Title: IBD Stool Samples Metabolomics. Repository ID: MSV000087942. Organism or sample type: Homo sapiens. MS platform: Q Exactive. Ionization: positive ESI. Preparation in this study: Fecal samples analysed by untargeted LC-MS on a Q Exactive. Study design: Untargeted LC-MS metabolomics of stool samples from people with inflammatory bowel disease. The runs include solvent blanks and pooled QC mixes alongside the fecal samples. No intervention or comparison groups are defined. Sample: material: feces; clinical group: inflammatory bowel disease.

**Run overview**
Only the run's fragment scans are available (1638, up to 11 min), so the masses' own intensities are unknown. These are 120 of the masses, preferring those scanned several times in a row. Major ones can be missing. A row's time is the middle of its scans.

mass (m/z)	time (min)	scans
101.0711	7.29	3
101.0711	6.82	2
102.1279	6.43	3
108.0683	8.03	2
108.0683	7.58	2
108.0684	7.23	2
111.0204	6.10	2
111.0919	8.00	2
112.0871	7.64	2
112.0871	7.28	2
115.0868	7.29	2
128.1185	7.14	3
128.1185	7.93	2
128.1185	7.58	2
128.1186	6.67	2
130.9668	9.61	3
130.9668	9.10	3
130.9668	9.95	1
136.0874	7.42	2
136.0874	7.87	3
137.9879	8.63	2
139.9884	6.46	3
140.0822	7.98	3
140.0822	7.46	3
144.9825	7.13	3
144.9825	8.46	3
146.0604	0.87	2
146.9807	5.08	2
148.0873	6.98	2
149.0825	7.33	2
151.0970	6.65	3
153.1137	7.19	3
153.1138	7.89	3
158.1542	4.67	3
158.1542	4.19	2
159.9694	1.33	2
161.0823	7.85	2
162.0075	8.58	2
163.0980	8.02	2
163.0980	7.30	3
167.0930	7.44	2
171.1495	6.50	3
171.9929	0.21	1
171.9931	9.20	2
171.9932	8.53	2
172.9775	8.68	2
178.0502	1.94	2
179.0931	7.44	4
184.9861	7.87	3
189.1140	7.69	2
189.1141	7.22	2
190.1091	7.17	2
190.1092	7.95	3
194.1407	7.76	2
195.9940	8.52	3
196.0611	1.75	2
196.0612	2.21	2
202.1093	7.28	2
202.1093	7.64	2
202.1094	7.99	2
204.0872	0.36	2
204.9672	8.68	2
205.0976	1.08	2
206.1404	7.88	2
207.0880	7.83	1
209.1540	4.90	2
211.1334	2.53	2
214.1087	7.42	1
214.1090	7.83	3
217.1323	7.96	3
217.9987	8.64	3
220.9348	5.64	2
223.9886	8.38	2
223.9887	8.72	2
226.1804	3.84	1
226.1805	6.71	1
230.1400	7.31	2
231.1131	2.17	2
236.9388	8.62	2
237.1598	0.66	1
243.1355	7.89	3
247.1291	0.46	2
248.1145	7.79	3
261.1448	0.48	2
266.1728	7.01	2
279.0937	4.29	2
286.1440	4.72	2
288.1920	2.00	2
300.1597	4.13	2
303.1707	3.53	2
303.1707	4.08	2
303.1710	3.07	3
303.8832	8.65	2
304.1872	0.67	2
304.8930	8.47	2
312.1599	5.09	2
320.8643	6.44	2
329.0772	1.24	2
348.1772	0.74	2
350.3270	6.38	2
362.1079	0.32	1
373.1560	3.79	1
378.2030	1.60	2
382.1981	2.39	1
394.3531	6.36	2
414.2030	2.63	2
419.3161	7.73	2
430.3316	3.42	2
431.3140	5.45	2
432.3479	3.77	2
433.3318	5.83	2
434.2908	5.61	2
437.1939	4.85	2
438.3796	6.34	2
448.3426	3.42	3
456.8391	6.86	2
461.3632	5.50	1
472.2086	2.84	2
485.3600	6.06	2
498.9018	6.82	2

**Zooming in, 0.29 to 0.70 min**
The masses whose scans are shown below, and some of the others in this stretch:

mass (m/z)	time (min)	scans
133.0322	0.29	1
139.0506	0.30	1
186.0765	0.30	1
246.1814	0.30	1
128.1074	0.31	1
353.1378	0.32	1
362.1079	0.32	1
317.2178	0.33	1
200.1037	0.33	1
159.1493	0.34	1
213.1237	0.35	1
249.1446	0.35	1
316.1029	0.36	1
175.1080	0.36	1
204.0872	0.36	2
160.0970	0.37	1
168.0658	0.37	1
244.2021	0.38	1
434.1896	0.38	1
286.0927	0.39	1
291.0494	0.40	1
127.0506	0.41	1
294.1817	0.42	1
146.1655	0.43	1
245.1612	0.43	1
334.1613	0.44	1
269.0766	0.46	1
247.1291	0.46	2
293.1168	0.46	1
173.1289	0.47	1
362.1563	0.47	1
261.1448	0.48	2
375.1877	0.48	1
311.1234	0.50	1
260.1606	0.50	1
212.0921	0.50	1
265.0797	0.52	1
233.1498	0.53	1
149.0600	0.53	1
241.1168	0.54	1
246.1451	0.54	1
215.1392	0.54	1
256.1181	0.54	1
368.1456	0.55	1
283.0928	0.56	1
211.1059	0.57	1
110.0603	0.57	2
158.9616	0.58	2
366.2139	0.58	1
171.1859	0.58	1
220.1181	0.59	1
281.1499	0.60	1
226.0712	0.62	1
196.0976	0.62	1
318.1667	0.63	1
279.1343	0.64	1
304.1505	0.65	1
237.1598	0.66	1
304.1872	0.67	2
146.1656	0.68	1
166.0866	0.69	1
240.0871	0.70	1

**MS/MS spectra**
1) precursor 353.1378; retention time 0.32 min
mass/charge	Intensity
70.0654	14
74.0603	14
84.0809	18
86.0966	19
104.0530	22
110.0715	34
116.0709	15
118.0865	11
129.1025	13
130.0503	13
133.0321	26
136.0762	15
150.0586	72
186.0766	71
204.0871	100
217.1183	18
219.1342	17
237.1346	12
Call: C13H25N2O7S+; most likely C13H24N2O7S as [M+H]+. No structure assigned. Class: Carboxylic acids and derivatives.
Possible structures for C13H24N2O7S [M+H]+ (probability):
- CSCCC(NC(=O)CCC(NCC(O)CO)C(=O)O)C(=O)O (in silico): 5%
- CSCCC(NC(=O)CCC(N)C(=O)OCC(O)CO)C(=O)O (in silico): 4%
- CSCCC(NC(=O)CCC(NC(C)C(O)O)C(=O)O)C(=O)O (in silico): 3%
- not listed: 88%
Peaks:
- 70.0654: C4H8N+
- 74.0603: C3H8NO+
- 84.0809: C5H10N+
- 86.0966: C5H12N+
- 104.0530: C4H10NS+
- 116.0709: C5H10NO2+
- 118.0865: C5H12NO2+
- 129.1025: C6H13N2O+
- 130.0503: C5H8NO3+
- 133.0321: C5H9O2S+
- 136.0762: C8H10NO+
- 150.0586: C5H12NO2S+
- 186.0766: C8H12NO4+
- 204.0871: C8H14NO5+
- 217.1183: C9H17N2O4+
- 219.1342: C9H19N2O4+
- 237.1346: C10H21O6+

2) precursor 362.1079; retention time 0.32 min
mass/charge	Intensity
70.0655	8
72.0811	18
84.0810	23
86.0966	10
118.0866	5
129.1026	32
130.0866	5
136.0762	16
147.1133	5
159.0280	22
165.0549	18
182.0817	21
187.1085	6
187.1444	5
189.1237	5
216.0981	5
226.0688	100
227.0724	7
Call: Precursor loses C8H13NO5 to 159.0280. By mass alone: 147.1133 C6H15N2O2+, 136.0762 C8H10NO+, 129.1026 C6H13N2O+, 86.0966 C5H12N+, 84.0810 C5H10N+, 72.0811 C4H10N+, 70.0655 C4H8N+.

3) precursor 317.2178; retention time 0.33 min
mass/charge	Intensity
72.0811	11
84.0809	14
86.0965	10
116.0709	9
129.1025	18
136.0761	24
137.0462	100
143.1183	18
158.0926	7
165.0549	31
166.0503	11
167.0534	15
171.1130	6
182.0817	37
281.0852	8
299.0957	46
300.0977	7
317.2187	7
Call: C14H29N4O4+; most likely C14H28N4O4 as [M+H]+. No structure assigned. Class: Polypeptides.
Possible structures for C14H28N4O4 [M+H]+ (probability):
- glycylisoleucyllysine, CCC(C)C(NC(=O)CN)C(=O)NC(CCCCN)C(=O)O: 6%
- leucylglycyllysine, CC(C)CC(N)C(=O)NCC(=O)NC(CCCCN)C(=O)O: 3%
- isoleucylglycyllysine, CCC(C)C(N)C(=O)NCC(=O)NC(CCCCN)C(=O)O: 3%
- not listed: 88%
Peaks:
- 72.0811: C4H10N+
- 84.0809: C5H10N+
- 86.0965: C5H12N+
- 116.0709: C5H10NO2+
- 129.1025: C6H13N2O+
- 136.0761: C8H10NO+
- 137.0462: C5H5N4O+
- 143.1183: C7H15N2O+
- 158.0926: C6H12N3O2+
- 165.0549: C9H9O3+
- 166.0503: C8H8NO3+
- 171.1130: C8H15N2O2+
- 317.2187: C14H29N4O4+ precursor

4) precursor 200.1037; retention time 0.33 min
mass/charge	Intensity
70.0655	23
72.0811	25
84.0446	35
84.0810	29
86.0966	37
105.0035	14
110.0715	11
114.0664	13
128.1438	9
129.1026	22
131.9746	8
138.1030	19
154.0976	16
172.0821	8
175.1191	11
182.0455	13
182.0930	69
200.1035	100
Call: Ion formula probably C8H14N3O3+.
Peaks:
- 70.0655: C4H8N+
- 72.0811: C4H10N+
- 84.0446: C4H6NO+
- 84.0810: C5H10N+
- 86.0966: C5H12N+
- 110.0715: C5H8N3+
- 114.0664: C4H8N3O+
- 129.1026: C6H13N2O+
- 138.1030: C7H12N3+
- 154.0976: C7H12N3O+
- 182.0930: C8H12N3O2+
- 200.1035: C8H14N3O3+ precursor

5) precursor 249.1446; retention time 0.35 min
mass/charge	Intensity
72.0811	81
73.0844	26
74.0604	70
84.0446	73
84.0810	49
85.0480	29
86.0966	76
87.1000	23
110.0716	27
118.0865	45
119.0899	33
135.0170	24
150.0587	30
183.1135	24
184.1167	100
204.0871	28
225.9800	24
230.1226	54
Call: Ion formula probably C10H21N2O5+.
Peaks:
- 72.0811: C4H10N+
- 74.0604: C3H8NO+
- 84.0446: C4H6NO+
- 84.0810: C5H10N+
- 86.0966: C5H12N+
- 118.0865: C5H12NO2+
- 183.1135: C9H15N2O2+
- 204.0871: C8H14NO5+

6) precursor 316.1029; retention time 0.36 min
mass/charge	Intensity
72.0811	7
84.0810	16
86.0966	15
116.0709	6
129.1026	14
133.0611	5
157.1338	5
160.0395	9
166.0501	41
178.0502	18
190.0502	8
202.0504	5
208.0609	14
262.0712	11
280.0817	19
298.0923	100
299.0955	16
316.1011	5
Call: C13H18NO8+; most likely C13H17NO8 as [M+H]+. No structure assigned.
Peaks:
- 72.0811: C4H10N+
- 84.0810: C5H10N+
- 86.0966: C5H12N+
- 116.0709: C5H10NO2+
- 160.0395: C9H6NO2+
- 166.0501: C8H8NO3+
- 178.0502: C9H8NO3+
- 190.0502: C10H8NO3+
- 202.0504: C11H8NO3+
- 208.0609: C10H10NO4+
- 262.0712: C13H12NO5+
- 280.0817: C13H14NO6+
- 298.0923: C13H16NO7+
- 316.1011: C13H18NO8+ precursor

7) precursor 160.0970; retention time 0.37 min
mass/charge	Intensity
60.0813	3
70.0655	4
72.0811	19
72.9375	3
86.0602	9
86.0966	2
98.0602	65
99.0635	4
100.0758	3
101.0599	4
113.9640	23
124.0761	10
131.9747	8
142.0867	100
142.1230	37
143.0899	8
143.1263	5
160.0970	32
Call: C7H14NO3+; most likely C7H13NO3 as [M+H]+. No structure assigned. Class: Pyrrolidines.
Possible structures for C7H13NO3 [M+H]+ (probability):
- 1-(2,3-dihydroxypropyl)pyrrolidin-2-one, O=C1CCCN1CC(O)CO (in silico): 19%
- not listed: 81%
Peaks:
- 72.0811: C4H10N+
- 86.0602: C4H8NO+
- 98.0602: C5H8NO+
- 101.0599: C5H9O2+
- 124.0761: C7H10NO+
- 142.0867: C7H12NO2+
- 160.0970: C7H14NO3+ precursor

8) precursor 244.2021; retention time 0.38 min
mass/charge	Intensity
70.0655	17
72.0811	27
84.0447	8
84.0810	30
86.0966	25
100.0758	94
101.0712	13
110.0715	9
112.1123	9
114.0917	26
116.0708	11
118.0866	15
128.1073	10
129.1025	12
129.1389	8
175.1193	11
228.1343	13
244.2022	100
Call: C12H26N3O2+; most likely C12H25N3O2 as [M+H]+. No structure assigned. Class: Carboxylic acids and derivatives.
Possible structures for C12H25N3O2 [M+H]+ (probability):
- CCC(=O)NCCCCNCCCNC(C)=O (in silico): 17%
- CCC(=O)NCCCNCCCCNC(C)=O (in silico): 4%
- not listed: 79%
Peaks:
- 70.0655: C4H8N+
- 72.0811: C4H10N+
- 84.0447: C4H6NO+
- 84.0810: C5H10N+
- 86.0966: C5H12N+
- 100.0758: C5H10NO+
- 101.0712: C4H9N2O+
- 110.0715: C5H8N3+
- 112.1123: C7H14N+
- 114.0917: C6H12NO+
- 116.0708: C5H10NO2+
- 118.0866: C5H12NO2+
- 128.1073: C7H14NO+
- 129.1025: C6H13N2O+
- 129.1389: C7H17N2+
- 244.2022: C12H26N3O2+ precursor

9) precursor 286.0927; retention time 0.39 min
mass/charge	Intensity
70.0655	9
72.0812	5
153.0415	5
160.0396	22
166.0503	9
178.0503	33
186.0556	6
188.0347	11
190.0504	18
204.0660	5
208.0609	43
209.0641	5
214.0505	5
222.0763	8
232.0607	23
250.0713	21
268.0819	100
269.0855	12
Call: C12H16NO7+; most likely C12H15NO7 as [M+H]+. No structure assigned.
Peaks:
- 70.0655: C4H8N+
- 72.0812: C4H10N+
- 160.0396: C9H6NO2+
- 166.0503: C8H8NO3+
- 178.0503: C9H8NO3+
- 186.0556: C11H8NO2+
- 188.0347: C10H6NO3+
- 190.0504: C10H8NO3+
- 204.0660: C11H10NO3+
- 208.0609: C10H10NO4+
- 214.0505: C12H8NO3+
- 222.0763: C11H12NO4+
- 232.0607: C12H10NO4+
- 250.0713: C12H12NO5+
- 268.0819: C12H14NO6+

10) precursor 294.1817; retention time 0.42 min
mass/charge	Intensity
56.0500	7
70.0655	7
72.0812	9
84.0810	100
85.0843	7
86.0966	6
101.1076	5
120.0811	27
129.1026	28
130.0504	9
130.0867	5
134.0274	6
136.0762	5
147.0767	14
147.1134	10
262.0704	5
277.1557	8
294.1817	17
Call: C15H24N3O3+; most likely C15H23N3O3 as [M+H]+. No structure assigned. Class: Carboxylic acids and derivatives.
Possible structures for C15H23N3O3 [M+H]+ (probability):
- Lysylphenylalanine, NCCCCC(N)C(=O)NC(Cc1ccccc1)C(=O)O: 47%
- phenylalanyllysine, NCCCCC(NC(=O)C(N)Cc1ccccc1)C(=O)O: 11%
- not listed: 42%
Peaks:
- 56.0500: C3H6N+
- 70.0655: C4H8N+
- 72.0812: C4H10N+
- 84.0810: C5H10N+
- 86.0966: C5H12N+
- 101.1076: C5H13N2+
- 120.0811: C8H10N+
- 129.1026: C6H13N2O+
- 130.0504: C5H8NO3+
- 130.0867: C6H12NO2+
- 136.0762: C8H10NO+
- 147.0767: C5H11N2O3+
- 147.1134: C6H15N2O2+
- 277.1557: C15H21N2O3+
- 294.1817: C15H24N3O3+ precursor

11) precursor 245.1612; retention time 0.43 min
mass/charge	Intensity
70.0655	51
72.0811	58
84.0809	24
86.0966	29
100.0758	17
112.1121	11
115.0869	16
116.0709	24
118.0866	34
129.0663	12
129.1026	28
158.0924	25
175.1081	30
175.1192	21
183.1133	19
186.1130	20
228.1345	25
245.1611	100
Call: C10H21N4O3+; most likely C10H20N4O3 as [M+H]+. No structure assigned.
Possible structures for C10H20N4O3 [M+H]+ (probability):
- C4:0 N-Acyl Arginine, CCCC(=O)NC(CCCNC(=N)N)C(=O)O (in silico): 7%
- CC(C)C(=O)NC(CCCNC(=N)N)C(=O)O (in silico): 4%
- not listed: 89%
Peaks:
- 70.0655: C4H8N+
- 72.0811: C4H10N+
- 84.0809: C5H10N+
- 86.0966: C5H12N+
- 100.0758: C5H10NO+
- 112.1121: C7H14N+
- 115.0869: C5H11N2O+
- 116.0709: C5H10NO2+
- 118.0866: C5H12NO2+
- 129.0663: C5H9N2O2+
- 129.1026: C6H13N2O+
- 158.0924: C6H12N3O2+
- 175.1081: C7H15N2O3+
- 175.1192: C6H15N4O2+
- 183.1133: C9H15N2O2+
- 186.1130: C9H16NO3+
- 228.1345: C10H18N3O3+
- 245.1611: C10H21N4O3+ precursor

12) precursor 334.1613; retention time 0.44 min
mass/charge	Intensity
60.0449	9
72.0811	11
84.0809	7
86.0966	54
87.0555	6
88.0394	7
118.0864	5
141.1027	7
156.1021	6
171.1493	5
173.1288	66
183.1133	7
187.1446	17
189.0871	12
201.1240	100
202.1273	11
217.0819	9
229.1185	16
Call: C13H24N3O7+; most likely C13H23N3O7 as [M+H]+. No structure assigned.
Peaks:
- 60.0449: C2H6NO+
- 72.0811: C4H10N+
- 84.0809: C5H10N+
- 86.0966: C5H12N+
- 87.0555: C3H7N2O+
- 88.0394: C3H6NO2+
- 118.0864: C5H12NO2+
- 141.1027: C7H13N2O+
- 156.1021: C8H14NO2+
- 171.1493: C9H19N2O+
- 173.1288: C8H17N2O2+
- 183.1133: C9H15N2O2+
- 187.1446: C9H19N2O2+
- 189.0871: C7H13N2O4+
- 201.1240: C9H17N2O3+
- 217.0819: C8H13N2O5+
- 229.1185: C10H17N2O4+

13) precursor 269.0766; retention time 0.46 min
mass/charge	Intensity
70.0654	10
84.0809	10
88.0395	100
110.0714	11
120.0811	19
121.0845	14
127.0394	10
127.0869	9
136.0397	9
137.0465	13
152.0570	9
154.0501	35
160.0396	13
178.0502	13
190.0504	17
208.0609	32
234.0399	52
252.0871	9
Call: C11H13N2O6+; most likely C11H12N2O6 as [M+H]+. No structure assigned. Class: Carboxylic acids and derivatives.
Possible structures for C11H12N2O6 [M+H]+ (probability):
- 3-[(2-amino-3-carboxypropanoyl)amino]-4-hydroxybenzoic acid, NC(CC(=O)O)C(=O)Nc1cc(C(=O)O)ccc1O: 8%
- NC(CC(=O)O)C(=O)Nc1ccc(O)c(C(=O)O)c1: 4%
- NC(CC(=O)Nc1ccc(O)c(C(=O)O)c1)C(=O)O (in silico): 3%
- not listed: 85%
Peaks:
- 70.0654: C4H8N+
- 84.0809: C5H10N+
- 88.0395: C3H6NO2+
- 120.0811: C8H10N+
- 127.0394: C6H7O3+
- 136.0397: C7H6NO2+
- 137.0465: C7H7NO2+•
- 154.0501: C7H8NO3+
- 160.0396: C9H6NO2+
- 178.0502: C9H8NO3+
- 190.0504: C10H8NO3+
- 208.0609: C10H10NO4+
- 234.0399: C11H8NO5+

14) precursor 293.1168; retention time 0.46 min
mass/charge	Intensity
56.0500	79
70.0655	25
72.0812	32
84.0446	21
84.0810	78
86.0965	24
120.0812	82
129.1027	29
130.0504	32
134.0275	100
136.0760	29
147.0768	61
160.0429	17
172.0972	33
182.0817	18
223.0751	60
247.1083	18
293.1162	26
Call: C11H21N2O5S+; most likely C11H20N2O5S as [M+H]+. No structure assigned.
Possible structures for C11H20N2O5S [M+H]+ (probability):
- CCCC(=O)NC(CCSCC(N)C(=O)O)C(=O)O (in silico): 22%
- not listed: 78%
Peaks:
- 56.0500: C3H6N+
- 70.0655: C4H8N+
- 72.0812: C4H10N+
- 84.0446: C4H6NO+
- 84.0810: C5H10N+
- 86.0965: C5H12N+
- 120.0812: C8H10N+
- 129.1027: C6H13N2O+
- 130.0504: C5H8NO3+
- 134.0275: C4H8NO2S+
- 136.0760: C8H10NO+
- 147.0768: C5H11N2O3+
- 160.0429: C6H10NO2S+
- 172.0972: C8H14NO3+
- 182.0817: C9H12NO3+
- 223.0751: C7H15N2O4S+
- 293.1162: C11H21N2O5S+ precursor

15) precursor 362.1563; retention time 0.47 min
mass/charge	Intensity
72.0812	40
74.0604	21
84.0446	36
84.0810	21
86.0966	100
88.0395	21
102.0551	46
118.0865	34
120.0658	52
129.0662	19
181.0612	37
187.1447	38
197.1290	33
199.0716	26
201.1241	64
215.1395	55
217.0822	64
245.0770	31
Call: C14H24N3O8+; most likely C14H23N3O8 as [M+H]+. No structure assigned.
Peaks:
- 72.0812: C4H10N+
- 74.0604: C3H8NO+
- 84.0446: C4H6NO+
- 84.0810: C5H10N+
- 86.0966: C5H12N+
- 88.0395: C3H6NO2+
- 102.0551: C4H8NO2+
- 118.0865: C5H12NO2+
- 120.0658: C4H10NO3+
- 129.0662: C5H9N2O2+
- 181.0612: C8H9N2O3+
- 187.1447: C9H19N2O2+
- 197.1290: C10H17N2O2+
- 199.0716: C8H11N2O4+
- 201.1241: C9H17N2O3+
- 215.1395: C10H19N2O3+
- 217.0822: C8H13N2O5+
- 245.0770: C9H13N2O6+

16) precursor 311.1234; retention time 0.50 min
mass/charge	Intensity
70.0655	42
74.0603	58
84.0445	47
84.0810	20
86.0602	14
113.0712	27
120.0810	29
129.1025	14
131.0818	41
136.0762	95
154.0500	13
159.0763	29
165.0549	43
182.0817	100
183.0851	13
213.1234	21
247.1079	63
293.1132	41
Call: Tentatively alpha-Glutamyl-Tyrosine, NC(CCC(=O)O)C(=O)NC(Cc1ccc(O)cc1)C(=O)O or a related isomer (C14H18N2O6, [M+H]+).
Peaks:
- 70.0655: C4H8N+
- 74.0603: C3H8NO+
- 84.0445: C4H6NO+
- 84.0810: C5H10N+
- 86.0602: C4H8NO+
- 113.0712: C5H9N2O+
- 120.0810: C8H10N+
- 129.1025: C6H13N2O+
- 131.0818: C5H11N2O2+
- 136.0762: C8H10NO+
- 154.0500: C7H8NO3+
- 159.0763: C6H11N2O3+
- 165.0549: C9H9O3+
- 182.0817: C9H12NO3+
- 213.1234: C10H17N2O3+
- 247.1079: C13H15N2O3+
- 293.1132: C14H17N2O5+

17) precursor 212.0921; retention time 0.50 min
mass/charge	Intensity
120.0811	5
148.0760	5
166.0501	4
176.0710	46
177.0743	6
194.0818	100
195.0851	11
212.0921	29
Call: The ion is C10H14NO4+. Class: Benzene and substituted derivatives.
Peaks:
- 120.0811: C8H10N+
- 148.0760: C9H10NO+
- 166.0501: C8H8NO3+
- 176.0710: C10H10NO2+
- 194.0818: C10H12NO3+
- 212.0921: C10H14NO4+ precursor

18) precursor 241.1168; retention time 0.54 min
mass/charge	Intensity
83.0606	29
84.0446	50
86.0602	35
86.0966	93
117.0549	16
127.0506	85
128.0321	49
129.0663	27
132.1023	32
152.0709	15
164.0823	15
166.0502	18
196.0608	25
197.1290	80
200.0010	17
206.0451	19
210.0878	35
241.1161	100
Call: Ion formula probably C9H18N2NaO4+. A better scan would help confirm this.
Peaks:
- 83.0606: C4H7N2+
- 84.0446: C4H6NO+
- 86.0602: C4H8NO+
- 86.0966: C5H12N+
- 117.0549: C5H9O3+
- 127.0506: C5H7N2O2+
- 128.0321: C3H7NNaO3+
- 129.0663: C5H9N2O2+
- 132.1023: C6H14NO2+
- 152.0709: C8H10NO2+
- 241.1161: C9H18N2NaO4+ precursor

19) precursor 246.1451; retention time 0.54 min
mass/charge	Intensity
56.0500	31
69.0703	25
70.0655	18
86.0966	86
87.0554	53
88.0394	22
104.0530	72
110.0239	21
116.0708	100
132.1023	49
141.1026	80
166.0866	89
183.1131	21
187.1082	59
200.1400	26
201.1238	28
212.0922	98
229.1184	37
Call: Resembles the [M+H]+ spectrum of aspartylleucine (CC(C)CC(NC(=O)C(N)CC(=O)O)C(=O)O, m/z 247.1288); the precursor differs by +HN -O. Formula C10H19N3O4, [M+H]+. The formula is firmer than the structure.
Peaks:
- 56.0500: C3H6N+
- 69.0703: C5H9+
- 70.0655: C4H8N+
- 86.0966: C5H12N+
- 87.0554: C3H7N2O+
- 88.0394: C3H6NO2+
- 110.0239: C5H4NO2+
- 116.0708: C5H10NO2+
- 132.1023: C6H14NO2+
- 141.1026: C7H13N2O+
- 166.0866: C9H12NO2+
- 183.1131: C9H15N2O2+
- 187.1082: C8H15N2O3+
- 200.1400: C9H18N3O2+
- 201.1238: C9H17N2O3+
- 229.1184: C10H17N2O4+

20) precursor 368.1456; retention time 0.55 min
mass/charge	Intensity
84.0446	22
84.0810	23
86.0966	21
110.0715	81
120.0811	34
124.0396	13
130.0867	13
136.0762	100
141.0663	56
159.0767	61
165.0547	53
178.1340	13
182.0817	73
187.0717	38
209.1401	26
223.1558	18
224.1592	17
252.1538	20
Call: C16H22N3O7+; most likely C16H21N3O7 as [M+H]+. No structure assigned.
Peaks:
- 84.0446: C4H6NO+
- 84.0810: C5H10N+
- 86.0966: C5H12N+
- 110.0715: C5H8N3+
- 120.0811: C8H10N+
- 124.0396: C6H6NO2+
- 130.0867: C6H12NO2+
- 136.0762: C8H10NO+
- 141.0663: C6H9N2O2+
- 159.0767: C6H11N2O3+
- 165.0547: C9H9O3+
- 178.1340: C10H16N3+
- 182.0817: C9H12NO3+
- 187.0717: C7H11N2O4+

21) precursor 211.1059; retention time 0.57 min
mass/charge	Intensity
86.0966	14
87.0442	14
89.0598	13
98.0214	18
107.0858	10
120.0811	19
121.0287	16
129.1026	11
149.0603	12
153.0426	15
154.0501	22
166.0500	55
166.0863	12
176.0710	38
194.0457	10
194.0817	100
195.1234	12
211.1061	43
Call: The ion is C8H16N2NaO3+. A better scan would help confirm this.

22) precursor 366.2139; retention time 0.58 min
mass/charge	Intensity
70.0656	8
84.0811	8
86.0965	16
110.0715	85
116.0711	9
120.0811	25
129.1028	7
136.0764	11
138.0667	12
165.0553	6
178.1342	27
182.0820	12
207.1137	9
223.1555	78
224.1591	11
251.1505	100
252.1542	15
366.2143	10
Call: Tentatively CC(C)CC(NC(=O)C(N)Cc1cnc[nH]1)C(=O)N1CCCC1C(=O)O or a related isomer (C17H27N5O4, [M+H]+).
Possible structures for C17H27N5O4 [M+H]+ (probability):
- CC(C)CC(NC(=O)C(N)Cc1cnc[nH]1)C(=O)N1CCCC1C(=O)O: 37%
- CCC(C)C(NC(=O)C(N)Cc1cnc[nH]1)C(=O)N1CCCC1C(=O)O: 16%
- not listed: 47%
Peaks:
- 70.0656: C4H8N+
- 84.0811: C5H10N+
- 86.0965: C5H12N+
- 110.0715: C5H8N3+
- 116.0711: C5H10NO2+
- 120.0811: C8H10N+
- 129.1028: C6H13N2O+
- 136.0764: C8H10NO+
- 138.0667: C6H8N3O+
- 165.0553: C9H9O3+
- 178.1342: C10H16N3+
- 182.0820: C9H12NO3+
- 207.1137: C11H15N2O2+
- 223.1555: C11H19N4O+
- 251.1505: C12H19N4O2+
- 366.2143: C17H28N5O4+ precursor

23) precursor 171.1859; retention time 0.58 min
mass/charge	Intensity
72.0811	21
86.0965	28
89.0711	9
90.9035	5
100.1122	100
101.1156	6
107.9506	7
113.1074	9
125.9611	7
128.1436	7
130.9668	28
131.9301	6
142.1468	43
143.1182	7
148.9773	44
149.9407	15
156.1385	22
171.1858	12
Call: C10H23N2+; most likely C10H22N2 as [M+H]+. No structure assigned.
Possible structures for C10H22N2 [M+H]+ (probability):
- N,N,N',N'-tetraethylethene-1,2-diamine, CCN(C=CN(CC)CC)CC: 17%
- not listed: 83%
Peaks:
- 72.0811: C4H10N+
- 86.0965: C5H12N+
- 100.1122: C6H14N+
- 113.1074: C6H13N2+
- 128.1436: C8H18N+
- 171.1858: C10H23N2+ precursor

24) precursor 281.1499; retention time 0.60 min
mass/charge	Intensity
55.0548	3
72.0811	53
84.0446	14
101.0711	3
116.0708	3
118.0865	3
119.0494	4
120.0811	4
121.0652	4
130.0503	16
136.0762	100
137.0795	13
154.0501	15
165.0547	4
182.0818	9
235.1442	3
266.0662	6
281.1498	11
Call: Tentatively Val-Tyr, CC(C)C(N)C(=O)NC(Cc1ccc(O)cc1)C(=O)O or a related isomer (C14H20N2O4, [M+H]+). Class: Carboxylic acids and derivatives.
Possible structures for C14H20N2O4 [M+H]+ (probability):
- Val-Tyr, CC(C)C(N)C(=O)NC(Cc1ccc(O)cc1)C(=O)O: 22%
- Tyrosyl-Valine, CC(C)C(NC(=O)C(N)Cc1ccc(O)cc1)C(=O)O: 5%
- not listed: 73%
Peaks:
- 72.0811: C4H10N+
- 84.0446: C4H6NO+
- 119.0494: C8H7O+
- 120.0811: C8H10N+
- 130.0503: C5H8NO3+
- 136.0762: C8H10NO+
- 154.0501: C7H8NO3+
- 165.0547: C9H9O3+
- 182.0818: C9H12NO3+
- 281.1498: C14H21N2O4+ precursor

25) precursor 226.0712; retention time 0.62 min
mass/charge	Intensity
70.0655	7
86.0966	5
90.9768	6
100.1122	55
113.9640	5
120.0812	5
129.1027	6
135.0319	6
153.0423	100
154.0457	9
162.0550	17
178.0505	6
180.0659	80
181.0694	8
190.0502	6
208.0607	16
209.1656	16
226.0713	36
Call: C10H12NO5+; most likely C10H11NO5 as [M+H]+. No structure assigned.
Peaks:
- 70.0655: C4H8N+
- 120.0812: C8H10N+
- 153.0423: C7H7NO3+•
- 162.0550: C9H8NO2+
- 178.0505: C9H8NO3+
- 180.0659: C9H10NO3+
- 190.0502: C10H8NO3+
- 208.0607: C10H10NO4+
- 226.0713: C10H12NO5+ precursor

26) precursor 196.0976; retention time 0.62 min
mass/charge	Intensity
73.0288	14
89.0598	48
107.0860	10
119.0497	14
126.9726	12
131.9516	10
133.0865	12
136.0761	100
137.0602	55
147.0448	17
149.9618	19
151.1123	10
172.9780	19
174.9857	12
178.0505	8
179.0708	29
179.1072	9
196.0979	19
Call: The ion is C10H14NO3+.
Possible structures for C10H13NO3 [M+H]+ (probability):
- Tyrosine methyl ester, COC(=O)C(N)Cc1ccc(O)cc1: 36%
- not listed: 64%
Peaks:
- 73.0288: C3H5O2+
- 89.0598: C4H9O2+
- 107.0860: C8H11+
- 119.0497: C8H7O+
- 136.0761: C8H10NO+
- 137.0602: C8H9O2+
- 147.0448: C9H7O2+
- 179.0708: C10H11O3+
- 196.0979: C10H14NO3+ precursor

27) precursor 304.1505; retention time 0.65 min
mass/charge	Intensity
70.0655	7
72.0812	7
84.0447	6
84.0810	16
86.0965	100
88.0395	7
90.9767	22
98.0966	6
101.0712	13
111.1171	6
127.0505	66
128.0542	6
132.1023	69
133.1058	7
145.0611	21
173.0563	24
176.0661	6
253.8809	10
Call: C12H22N3O6+; most likely C12H21N3O6 as [M+H]+. No structure assigned.
Possible structures for C12H21N3O6 [M+H]+ (probability):
- Gly-Asp-Ile, CCC(C)C(NC(=O)C(CC(=O)O)NC(=O)CN)C(=O)O: 14%
- Gly-Asp-Leu, CC(C)CC(NC(=O)C(CC(=O)O)NC(=O)CN)C(=O)O: 7%
- Asp-Gly-Leu, CC(C)CC(NC(=O)CNC(=O)C(N)CC(=O)O)C(=O)O: 4%
- not listed: 75%
Peaks:
- 70.0655: C4H8N+
- 72.0812: C4H10N+
- 84.0447: C4H6NO+
- 84.0810: C5H10N+
- 86.0965: C5H12N+
- 88.0395: C3H6NO2+
- 98.0966: C6H12N+
- 101.0712: C4H9N2O+
- 111.1171: C8H15+
- 127.0505: C5H7N2O2+
- 132.1023: C6H14NO2+
- 145.0611: C5H9N2O3+
- 173.0563: C6H9N2O4+
- 176.0661: C5H10N3O4+

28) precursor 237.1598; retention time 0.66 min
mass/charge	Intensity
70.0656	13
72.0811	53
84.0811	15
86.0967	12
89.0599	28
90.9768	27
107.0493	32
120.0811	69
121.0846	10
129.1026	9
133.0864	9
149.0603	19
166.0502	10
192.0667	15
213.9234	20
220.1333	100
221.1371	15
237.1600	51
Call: Tentatively N-(4-aminobutyl)-3-(4-hydroxyphenyl)propanimidic acid, NCCCCNC(=O)CCc1ccc(O)cc1 (C13H20N2O2, [M+H]+).
Possible structures for C13H20N2O2 [M+H]+ (probability):
- N-(4-aminobutyl)-3-(4-hydroxyphenyl)propanimidic acid, NCCCCNC(=O)CCc1ccc(O)cc1: 60%
- N-(4-aminobutyl)-3-(2-hydroxyphenyl)propanamide, NCCCCNC(=O)CCc1ccccc1O: 5%
- not listed: 35%
Peaks:
- 70.0656: C4H8N+
- 72.0811: C4H10N+
- 84.0811: C5H10N+
- 86.0967: C5H12N+
- 107.0493: C7H7O+
- 120.0811: C8H10N+
- 129.1026: C6H13N2O+
- 149.0603: C9H9O2+
- 220.1333: C13H18NO2+
- 237.1600: C13H21N2O2+ precursor

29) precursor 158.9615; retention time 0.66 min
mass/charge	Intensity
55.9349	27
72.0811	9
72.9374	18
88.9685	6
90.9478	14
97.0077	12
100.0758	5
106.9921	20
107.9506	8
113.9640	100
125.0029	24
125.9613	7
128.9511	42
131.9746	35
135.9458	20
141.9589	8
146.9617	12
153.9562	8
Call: Likely salt cluster ion.

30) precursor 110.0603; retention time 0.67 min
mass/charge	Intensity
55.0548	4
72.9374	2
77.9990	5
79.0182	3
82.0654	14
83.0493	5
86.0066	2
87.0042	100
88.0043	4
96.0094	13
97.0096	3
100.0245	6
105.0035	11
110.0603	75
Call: Ion formula probably C6H8NO+. A better scan would help confirm this. Some main peaks are unassigned, so the spectrum may be mixed.

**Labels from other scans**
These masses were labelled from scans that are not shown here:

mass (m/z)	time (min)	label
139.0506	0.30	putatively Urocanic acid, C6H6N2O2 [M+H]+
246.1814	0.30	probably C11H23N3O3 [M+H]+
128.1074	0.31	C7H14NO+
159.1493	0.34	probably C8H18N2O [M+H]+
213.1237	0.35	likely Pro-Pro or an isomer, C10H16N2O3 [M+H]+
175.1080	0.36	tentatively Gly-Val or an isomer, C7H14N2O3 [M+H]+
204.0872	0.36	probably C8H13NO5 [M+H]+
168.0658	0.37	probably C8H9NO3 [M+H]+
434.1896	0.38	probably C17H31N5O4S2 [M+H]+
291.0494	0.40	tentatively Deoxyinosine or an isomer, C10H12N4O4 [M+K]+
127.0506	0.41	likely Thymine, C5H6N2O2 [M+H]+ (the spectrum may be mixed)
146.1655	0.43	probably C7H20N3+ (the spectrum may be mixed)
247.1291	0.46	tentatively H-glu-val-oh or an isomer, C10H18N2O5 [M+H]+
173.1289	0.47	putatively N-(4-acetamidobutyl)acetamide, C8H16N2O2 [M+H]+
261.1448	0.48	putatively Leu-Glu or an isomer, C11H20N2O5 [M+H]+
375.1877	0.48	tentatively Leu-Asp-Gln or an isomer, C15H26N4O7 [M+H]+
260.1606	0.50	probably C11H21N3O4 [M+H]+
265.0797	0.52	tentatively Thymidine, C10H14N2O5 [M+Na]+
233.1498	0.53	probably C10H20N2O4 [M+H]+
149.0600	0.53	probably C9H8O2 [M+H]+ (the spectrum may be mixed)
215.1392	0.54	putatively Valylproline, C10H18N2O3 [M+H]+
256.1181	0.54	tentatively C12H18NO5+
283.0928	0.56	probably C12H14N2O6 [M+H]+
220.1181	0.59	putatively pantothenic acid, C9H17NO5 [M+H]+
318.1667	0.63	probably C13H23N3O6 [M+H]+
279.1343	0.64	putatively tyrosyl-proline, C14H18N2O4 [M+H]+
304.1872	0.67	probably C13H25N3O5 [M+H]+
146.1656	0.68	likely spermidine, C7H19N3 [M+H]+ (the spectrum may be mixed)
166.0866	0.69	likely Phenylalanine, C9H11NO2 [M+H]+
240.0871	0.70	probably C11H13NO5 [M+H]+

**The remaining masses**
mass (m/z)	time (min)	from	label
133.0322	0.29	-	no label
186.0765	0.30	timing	probably [M+H-H2O]+ of the molecule that gives 204.0872 (C8H13NO5)
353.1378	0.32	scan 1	probably C13H24N2O7S [M+H]+
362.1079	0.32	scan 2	no label
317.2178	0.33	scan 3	probably C14H28N4O4 [M+H]+
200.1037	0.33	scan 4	tentatively C8H14N3O3+
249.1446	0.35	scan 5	tentatively C10H21N2O5+
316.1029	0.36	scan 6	probably C13H17NO8 [M+H]+
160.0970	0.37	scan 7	probably C7H13NO3 [M+H]+
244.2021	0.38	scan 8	probably C12H25N3O2 [M+H]+
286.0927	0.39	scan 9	probably C12H15NO7 [M+H]+
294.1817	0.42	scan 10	probably C15H23N3O3 [M+H]+
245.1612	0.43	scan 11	probably C10H20N4O3 [M+H]+
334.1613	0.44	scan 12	probably C13H23N3O7 [M+H]+
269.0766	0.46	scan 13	probably C11H12N2O6 [M+H]+
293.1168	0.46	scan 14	probably C11H20N2O5S [M+H]+
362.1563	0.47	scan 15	probably C14H23N3O8 [M+H]+
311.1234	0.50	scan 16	tentatively alpha-Glutamyl-Tyrosine or an isomer, C14H18N2O6 [M+H]+
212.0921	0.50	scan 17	C10H14NO4+
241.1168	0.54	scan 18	tentatively C9H18N2NaO4+
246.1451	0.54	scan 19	probably C10H19N3O4 [M+H]+
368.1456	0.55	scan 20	probably C16H21N3O7 [M+H]+
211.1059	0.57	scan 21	probably C8H16N2NaO3+
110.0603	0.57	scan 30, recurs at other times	tentatively C6H8NO+ (the spectrum may be mixed) (perhaps background, or a peak's tail)
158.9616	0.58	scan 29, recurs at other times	probably a salt cluster ion (perhaps background, or a peak's tail)
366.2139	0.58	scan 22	tentatively CC(C)CC(NC(=O)C(N)Cc1cnc[nH]1)C(=O)N1CCCC1C(=O)O or an isomer, C17H27N5O4 [M+H]+
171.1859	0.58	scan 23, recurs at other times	probably C10H22N2 [M+H]+ (perhaps background, or a peak's tail)
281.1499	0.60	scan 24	tentatively Val-Tyr or an isomer, C14H20N2O4 [M+H]+
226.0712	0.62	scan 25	probably C10H11NO5 [M+H]+
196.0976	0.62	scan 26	C10H14NO3+
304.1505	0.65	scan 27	probably C12H21N3O6 [M+H]+
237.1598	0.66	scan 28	tentatively N-(4-aminobutyl)-3-(4-hydroxyphenyl)propanimidic acid, C13H20N2O2 [M+H]+

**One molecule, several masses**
- At 0.36 min, 2 masses probably come from one molecule, C8H13NO5: 204.0872 [M+H]+ and 186.0765 [M+H-H2O]+.